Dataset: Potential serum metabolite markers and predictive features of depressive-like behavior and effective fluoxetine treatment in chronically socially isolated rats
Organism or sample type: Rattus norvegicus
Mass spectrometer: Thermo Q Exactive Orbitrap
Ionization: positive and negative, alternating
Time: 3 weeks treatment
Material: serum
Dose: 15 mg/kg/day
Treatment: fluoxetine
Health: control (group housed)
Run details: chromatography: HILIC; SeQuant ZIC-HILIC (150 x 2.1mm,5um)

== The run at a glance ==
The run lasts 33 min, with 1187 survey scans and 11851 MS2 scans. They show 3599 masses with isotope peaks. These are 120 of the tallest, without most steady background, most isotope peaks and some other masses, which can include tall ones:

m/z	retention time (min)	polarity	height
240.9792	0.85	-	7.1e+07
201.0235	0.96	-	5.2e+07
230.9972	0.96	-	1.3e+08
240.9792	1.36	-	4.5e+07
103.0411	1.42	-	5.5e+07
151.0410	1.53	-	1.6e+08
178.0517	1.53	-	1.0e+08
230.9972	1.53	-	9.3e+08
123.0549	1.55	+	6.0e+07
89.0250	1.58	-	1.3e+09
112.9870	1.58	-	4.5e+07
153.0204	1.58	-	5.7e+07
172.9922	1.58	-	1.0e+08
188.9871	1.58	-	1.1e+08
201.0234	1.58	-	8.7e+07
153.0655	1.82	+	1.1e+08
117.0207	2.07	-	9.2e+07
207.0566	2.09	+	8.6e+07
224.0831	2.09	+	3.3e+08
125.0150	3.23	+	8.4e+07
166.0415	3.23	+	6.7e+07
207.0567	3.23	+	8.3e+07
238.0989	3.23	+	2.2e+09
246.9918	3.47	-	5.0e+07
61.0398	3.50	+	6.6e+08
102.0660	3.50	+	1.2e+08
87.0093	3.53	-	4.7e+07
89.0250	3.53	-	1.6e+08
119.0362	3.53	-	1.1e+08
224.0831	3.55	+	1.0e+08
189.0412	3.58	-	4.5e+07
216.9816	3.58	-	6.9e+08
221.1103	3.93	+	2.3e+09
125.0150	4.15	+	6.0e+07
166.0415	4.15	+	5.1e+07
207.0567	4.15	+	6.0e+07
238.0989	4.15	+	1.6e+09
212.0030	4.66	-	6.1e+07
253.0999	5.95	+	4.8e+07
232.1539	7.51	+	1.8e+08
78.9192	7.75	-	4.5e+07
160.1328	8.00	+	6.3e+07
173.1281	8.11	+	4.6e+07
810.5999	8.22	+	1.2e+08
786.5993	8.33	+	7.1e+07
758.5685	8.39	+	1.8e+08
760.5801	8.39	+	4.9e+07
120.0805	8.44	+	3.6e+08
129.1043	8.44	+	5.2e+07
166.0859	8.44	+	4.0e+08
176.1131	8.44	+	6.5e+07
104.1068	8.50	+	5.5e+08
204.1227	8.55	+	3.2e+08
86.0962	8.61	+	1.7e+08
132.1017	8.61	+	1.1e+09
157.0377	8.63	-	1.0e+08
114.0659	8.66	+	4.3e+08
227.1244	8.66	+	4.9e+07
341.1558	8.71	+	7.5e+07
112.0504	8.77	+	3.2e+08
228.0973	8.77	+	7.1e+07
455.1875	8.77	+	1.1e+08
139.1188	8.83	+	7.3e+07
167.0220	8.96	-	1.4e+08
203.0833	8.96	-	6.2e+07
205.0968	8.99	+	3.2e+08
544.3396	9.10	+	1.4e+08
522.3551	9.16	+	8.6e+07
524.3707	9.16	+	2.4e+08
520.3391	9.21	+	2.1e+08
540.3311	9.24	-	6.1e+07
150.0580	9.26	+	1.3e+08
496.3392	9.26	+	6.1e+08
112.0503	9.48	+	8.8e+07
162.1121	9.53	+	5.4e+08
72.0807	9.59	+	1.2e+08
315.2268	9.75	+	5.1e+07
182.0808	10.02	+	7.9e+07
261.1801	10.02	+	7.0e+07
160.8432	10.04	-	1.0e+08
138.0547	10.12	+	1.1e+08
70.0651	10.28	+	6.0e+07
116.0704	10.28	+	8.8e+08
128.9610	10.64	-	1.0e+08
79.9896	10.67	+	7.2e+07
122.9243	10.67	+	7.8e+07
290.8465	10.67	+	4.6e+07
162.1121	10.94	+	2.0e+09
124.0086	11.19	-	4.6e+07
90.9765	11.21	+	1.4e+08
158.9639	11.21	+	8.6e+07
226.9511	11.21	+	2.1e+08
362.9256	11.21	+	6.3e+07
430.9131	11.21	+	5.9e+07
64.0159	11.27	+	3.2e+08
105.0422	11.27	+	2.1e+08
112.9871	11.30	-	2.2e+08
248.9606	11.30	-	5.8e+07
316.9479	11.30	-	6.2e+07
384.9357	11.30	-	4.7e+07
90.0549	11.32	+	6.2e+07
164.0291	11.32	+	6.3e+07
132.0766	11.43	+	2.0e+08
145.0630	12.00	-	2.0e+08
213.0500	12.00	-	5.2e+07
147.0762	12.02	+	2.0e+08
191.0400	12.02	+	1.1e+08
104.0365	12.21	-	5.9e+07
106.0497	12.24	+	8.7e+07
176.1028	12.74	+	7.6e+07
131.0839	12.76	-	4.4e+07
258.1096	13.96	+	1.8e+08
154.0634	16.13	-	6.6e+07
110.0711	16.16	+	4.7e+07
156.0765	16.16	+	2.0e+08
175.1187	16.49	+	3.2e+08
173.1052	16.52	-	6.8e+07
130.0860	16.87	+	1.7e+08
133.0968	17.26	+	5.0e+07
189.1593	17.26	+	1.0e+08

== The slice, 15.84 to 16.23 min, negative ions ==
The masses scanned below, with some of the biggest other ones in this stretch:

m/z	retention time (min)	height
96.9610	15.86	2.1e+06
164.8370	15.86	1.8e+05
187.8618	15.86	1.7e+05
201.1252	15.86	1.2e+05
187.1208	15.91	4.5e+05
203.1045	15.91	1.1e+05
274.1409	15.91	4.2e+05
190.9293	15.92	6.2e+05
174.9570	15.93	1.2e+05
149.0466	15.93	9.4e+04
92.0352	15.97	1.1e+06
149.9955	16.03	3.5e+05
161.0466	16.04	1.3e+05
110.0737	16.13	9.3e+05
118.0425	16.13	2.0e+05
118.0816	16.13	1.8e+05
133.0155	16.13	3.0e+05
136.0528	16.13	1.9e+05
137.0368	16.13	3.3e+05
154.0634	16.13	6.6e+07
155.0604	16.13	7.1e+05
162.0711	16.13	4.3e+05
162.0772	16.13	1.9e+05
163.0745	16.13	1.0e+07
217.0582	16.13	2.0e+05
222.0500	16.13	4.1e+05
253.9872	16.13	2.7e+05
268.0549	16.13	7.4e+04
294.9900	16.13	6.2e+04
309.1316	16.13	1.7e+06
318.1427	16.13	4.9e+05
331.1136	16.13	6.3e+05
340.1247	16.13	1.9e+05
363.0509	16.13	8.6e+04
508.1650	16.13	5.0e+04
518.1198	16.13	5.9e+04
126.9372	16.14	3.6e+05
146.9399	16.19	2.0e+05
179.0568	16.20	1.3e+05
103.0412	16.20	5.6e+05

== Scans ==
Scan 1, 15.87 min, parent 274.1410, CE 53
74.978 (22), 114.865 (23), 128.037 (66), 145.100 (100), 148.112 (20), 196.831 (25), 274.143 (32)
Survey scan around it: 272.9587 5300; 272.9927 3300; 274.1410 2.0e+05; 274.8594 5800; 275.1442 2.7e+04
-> Ion formula probably C11H20N3O5-. A better scan would help confirm this. Confidence 0.73.
Peaks: m/z 274.143 precursor; m/z 145.100 C6H13N2O2- loss of C5H7NO3; m/z 128.037 C5H6NO3- loss of C6H14N2O2

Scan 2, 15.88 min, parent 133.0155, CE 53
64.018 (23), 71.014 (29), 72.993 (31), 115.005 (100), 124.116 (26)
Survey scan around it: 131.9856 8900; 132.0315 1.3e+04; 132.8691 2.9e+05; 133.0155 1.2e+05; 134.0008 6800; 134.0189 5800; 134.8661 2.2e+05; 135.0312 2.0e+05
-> Mass differences fit H2O to 115.005. No confident formula. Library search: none. The spectrum may be mixed.

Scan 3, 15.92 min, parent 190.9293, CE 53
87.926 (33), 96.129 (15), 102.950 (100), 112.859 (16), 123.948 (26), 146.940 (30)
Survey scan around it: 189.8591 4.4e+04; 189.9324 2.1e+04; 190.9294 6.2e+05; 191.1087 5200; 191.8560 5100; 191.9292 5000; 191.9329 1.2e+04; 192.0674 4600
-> Likely inorganic or metal-containing ion. Confidence 0.80.

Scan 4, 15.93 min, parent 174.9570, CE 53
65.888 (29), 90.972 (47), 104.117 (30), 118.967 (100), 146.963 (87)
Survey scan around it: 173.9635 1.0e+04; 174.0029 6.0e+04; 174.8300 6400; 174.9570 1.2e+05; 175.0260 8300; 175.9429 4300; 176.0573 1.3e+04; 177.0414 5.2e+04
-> Likely inorganic or metal-containing ion. Confidence 0.80.

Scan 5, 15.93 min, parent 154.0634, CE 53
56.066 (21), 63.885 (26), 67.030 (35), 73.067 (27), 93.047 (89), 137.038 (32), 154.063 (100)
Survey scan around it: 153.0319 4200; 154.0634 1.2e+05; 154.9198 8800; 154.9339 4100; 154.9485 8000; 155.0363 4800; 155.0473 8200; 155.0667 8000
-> Mass differences fit NH3 to 137.038. No confident formula. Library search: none.

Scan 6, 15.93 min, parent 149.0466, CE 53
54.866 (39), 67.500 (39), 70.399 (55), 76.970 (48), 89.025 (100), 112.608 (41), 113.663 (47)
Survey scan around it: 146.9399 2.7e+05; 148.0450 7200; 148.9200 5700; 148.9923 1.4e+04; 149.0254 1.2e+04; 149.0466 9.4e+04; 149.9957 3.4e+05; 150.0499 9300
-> Ion formula probably C6H5N4O-. This ion alone may not settle the call. Much of the strong signal is not assigned to this ion.

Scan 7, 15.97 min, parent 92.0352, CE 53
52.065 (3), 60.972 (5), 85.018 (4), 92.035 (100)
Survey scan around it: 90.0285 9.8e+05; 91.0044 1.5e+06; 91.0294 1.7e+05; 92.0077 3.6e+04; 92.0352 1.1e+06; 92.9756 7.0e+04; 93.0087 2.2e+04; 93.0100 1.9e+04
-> Ion formula probably C2H6NO3-.

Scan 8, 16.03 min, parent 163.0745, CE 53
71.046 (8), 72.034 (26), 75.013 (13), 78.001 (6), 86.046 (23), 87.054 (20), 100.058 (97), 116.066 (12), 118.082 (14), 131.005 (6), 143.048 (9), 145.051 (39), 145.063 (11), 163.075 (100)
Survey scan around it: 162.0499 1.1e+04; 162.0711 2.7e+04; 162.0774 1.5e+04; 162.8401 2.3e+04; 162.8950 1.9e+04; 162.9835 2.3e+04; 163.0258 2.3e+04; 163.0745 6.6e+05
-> No confident formula. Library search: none.

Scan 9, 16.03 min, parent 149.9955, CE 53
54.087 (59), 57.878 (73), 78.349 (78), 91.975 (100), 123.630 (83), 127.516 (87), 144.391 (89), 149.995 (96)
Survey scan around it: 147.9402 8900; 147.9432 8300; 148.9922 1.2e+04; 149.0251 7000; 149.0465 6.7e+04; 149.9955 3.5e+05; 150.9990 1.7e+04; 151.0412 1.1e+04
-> Likely inorganic or metal-containing ion. A better scan would help confirm this. Confidence 0.78.

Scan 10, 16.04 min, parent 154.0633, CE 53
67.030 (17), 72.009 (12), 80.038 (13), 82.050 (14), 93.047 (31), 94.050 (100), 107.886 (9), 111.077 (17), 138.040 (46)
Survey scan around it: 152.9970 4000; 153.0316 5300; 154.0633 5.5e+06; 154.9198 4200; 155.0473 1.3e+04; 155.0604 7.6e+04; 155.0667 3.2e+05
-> No confident formula. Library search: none.

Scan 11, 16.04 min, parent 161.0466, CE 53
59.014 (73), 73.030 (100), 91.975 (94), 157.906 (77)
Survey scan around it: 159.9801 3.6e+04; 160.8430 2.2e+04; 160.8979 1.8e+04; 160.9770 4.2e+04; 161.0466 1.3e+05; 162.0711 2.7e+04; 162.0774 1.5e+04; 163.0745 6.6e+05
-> Ion formula probably C7H5N4O-. This ion alone may not settle the call.

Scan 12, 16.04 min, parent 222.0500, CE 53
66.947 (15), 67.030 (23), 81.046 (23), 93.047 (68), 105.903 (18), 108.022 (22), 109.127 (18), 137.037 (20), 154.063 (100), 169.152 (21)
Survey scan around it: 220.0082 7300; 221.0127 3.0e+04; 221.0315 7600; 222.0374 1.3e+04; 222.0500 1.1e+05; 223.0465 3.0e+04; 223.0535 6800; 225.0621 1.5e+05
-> No confident formula. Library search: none.

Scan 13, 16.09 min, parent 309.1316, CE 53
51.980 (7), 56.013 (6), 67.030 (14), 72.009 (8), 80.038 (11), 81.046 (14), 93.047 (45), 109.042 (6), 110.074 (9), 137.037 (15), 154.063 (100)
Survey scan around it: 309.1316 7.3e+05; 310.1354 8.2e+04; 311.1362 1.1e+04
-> Ion formula probably C12H17N6O4-. Confidence 0.84.
Peaks: m/z 154.063 C6H8N3O2- loss of C6H9N3O2; m/z 137.037 C6H5N2O2- loss of C6H12N4O2; m/z 93.047 C5H5N2-; m/z 81.046 C4H5N2-; m/z 80.038 C4H4N2-•; m/z 72.009 C2H2NO2-; m/z 67.030 C3H3N2-

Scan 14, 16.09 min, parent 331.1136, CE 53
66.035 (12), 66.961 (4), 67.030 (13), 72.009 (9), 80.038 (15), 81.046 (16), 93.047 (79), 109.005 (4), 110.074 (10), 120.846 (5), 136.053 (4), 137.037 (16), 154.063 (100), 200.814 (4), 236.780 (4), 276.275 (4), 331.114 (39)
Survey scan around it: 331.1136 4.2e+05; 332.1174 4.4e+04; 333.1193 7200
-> Ion formula probably C12H16N6NaO4-. This ion alone may not settle the call. Confidence 0.81.
Peaks: m/z 331.114 precursor; m/z 137.037 C6H5N2O2- loss of C6H11N4NaO2; m/z 136.053 C6H6N3O- loss of C6H10N3NaO3; m/z 93.047 C5H5N2-; m/z 81.046 C4H5N2-; m/z 80.038 C4H4N2-•; m/z 72.009 C2H2NO2-; m/z 67.030 C3H3N2-; m/z 66.035 C4H4N-

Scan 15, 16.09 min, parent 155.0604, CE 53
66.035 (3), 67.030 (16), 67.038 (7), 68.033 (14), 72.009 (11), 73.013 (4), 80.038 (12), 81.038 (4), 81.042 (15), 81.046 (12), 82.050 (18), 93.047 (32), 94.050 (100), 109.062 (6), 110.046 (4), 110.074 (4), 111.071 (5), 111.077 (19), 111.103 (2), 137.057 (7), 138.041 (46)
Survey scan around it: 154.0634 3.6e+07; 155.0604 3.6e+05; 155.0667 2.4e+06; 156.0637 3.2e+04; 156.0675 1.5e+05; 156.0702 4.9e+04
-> No confident formula. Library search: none. The spectrum may be mixed.

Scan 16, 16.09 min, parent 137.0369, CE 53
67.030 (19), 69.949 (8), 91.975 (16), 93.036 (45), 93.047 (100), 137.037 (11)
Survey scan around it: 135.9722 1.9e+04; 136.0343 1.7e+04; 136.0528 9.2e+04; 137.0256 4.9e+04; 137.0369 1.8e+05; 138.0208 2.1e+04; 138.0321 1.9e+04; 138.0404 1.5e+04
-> Comes out with scan 13, whose fragments include this mass, so it may be a piece broken off in the ion source. From this scan alone: Mass differences fit CO2 to 93.047. No confident formula. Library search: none.

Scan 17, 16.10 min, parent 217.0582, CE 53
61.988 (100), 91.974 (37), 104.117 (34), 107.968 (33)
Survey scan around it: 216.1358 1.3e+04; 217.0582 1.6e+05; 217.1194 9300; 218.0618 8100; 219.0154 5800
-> Ion formula probably C7H13N4S2-. A better scan would help confirm this. Much of the strong signal is not assigned to this ion.

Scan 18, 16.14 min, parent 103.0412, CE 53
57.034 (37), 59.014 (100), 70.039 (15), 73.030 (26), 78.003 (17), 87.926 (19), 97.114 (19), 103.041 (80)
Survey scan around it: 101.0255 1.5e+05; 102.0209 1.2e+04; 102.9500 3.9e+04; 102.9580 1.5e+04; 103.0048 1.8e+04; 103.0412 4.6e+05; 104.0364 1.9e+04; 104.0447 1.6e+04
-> No confident formula. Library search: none.

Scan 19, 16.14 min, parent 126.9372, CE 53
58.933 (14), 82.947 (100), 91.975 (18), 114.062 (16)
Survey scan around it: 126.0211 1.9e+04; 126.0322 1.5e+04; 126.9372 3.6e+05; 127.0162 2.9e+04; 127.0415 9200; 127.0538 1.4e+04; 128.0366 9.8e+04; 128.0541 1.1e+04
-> Likely inorganic or metal-containing ion. Confidence 0.65.

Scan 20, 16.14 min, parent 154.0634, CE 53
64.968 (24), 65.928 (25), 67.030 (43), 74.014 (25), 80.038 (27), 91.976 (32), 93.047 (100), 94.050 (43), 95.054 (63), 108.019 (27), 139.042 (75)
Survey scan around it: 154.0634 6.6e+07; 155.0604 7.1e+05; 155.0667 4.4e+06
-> Ion formula probably C6H8N3O2-. Much of the strong signal is not assigned to this ion.

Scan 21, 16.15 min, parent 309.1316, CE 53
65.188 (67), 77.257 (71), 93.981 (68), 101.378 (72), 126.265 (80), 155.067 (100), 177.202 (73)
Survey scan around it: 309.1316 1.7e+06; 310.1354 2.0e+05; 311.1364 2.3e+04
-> Ion formula probably C12H17N6O4-. A better scan would help confirm this. Much of the strong signal is not assigned to this ion.

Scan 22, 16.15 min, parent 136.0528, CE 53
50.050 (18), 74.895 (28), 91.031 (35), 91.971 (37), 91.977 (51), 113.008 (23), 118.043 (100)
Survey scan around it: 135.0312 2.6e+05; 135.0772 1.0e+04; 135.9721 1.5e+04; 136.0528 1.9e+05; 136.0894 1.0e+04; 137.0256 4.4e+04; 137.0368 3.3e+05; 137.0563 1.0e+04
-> Mass differences fit H2O to 118.043, CH3NO to 91.031. No confident formula. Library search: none.

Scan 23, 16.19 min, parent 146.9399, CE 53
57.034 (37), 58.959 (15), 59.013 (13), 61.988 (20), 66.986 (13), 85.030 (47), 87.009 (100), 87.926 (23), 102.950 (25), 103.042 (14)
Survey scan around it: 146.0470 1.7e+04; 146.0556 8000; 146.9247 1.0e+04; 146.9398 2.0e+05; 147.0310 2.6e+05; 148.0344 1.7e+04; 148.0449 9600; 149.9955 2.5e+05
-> Likely inorganic or metal-containing ion. A better scan would help confirm this. Confidence 0.78. The spectrum may be mixed.

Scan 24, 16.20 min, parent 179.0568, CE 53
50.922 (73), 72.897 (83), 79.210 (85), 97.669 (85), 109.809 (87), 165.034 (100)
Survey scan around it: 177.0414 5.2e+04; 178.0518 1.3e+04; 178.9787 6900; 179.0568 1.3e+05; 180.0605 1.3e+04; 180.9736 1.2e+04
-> Ion formula probably C7H7N4O2-. A better scan would help confirm this. Much of the strong signal is not assigned to this ion.

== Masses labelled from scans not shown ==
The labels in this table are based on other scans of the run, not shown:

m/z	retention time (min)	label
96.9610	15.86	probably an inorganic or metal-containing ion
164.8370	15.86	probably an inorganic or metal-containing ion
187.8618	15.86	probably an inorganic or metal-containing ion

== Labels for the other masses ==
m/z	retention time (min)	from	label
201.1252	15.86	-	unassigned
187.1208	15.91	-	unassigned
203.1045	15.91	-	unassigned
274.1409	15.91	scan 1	tentatively C11H20N3O5-
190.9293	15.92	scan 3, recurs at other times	probably an inorganic or metal-containing ion (perhaps background, or a peak's tail)
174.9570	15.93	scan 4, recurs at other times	probably an inorganic or metal-containing ion (perhaps background, or a peak's tail)
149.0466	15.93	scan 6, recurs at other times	tentatively C6H5N4O- (the spectrum may be mixed) (perhaps background, or a peak's tail)
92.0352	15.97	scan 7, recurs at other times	tentatively C2H6NO3- (perhaps background, or a peak's tail)
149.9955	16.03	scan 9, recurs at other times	probably an inorganic or metal-containing ion (perhaps background, or a peak's tail)
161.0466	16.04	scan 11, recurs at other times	tentatively C7H5N4O- (perhaps background, or a peak's tail)
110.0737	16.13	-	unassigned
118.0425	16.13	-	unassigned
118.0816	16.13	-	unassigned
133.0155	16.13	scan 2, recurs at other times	unassigned (perhaps background, or a peak's tail)
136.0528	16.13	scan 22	unassigned
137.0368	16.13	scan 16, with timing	probably an in-source fragment of the molecule that gives 309.1316 (tentatively C12H17N6O4-)
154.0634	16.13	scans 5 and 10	unassigned
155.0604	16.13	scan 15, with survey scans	probably an isotope peak of 154.0634
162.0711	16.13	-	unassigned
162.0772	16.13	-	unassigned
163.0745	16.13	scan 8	unassigned
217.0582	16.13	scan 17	tentatively C7H13N4S2- (the spectrum may be mixed)
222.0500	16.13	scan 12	unassigned
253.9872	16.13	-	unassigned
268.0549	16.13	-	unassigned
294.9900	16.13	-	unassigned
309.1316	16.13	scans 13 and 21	tentatively C12H17N6O4-
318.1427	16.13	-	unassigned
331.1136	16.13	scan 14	tentatively C12H16N6NaO4-
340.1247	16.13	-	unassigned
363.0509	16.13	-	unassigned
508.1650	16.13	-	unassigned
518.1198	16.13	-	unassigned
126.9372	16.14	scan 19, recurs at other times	probably an inorganic or metal-containing ion (perhaps background, or a peak's tail)
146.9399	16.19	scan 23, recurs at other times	probably an inorganic or metal-containing ion (perhaps background, or a peak's tail)
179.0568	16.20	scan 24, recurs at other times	tentatively C7H7N4O2- (the spectrum may be mixed) (perhaps background, or a peak's tail)
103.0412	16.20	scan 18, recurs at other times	unassigned (perhaps background, or a peak's tail)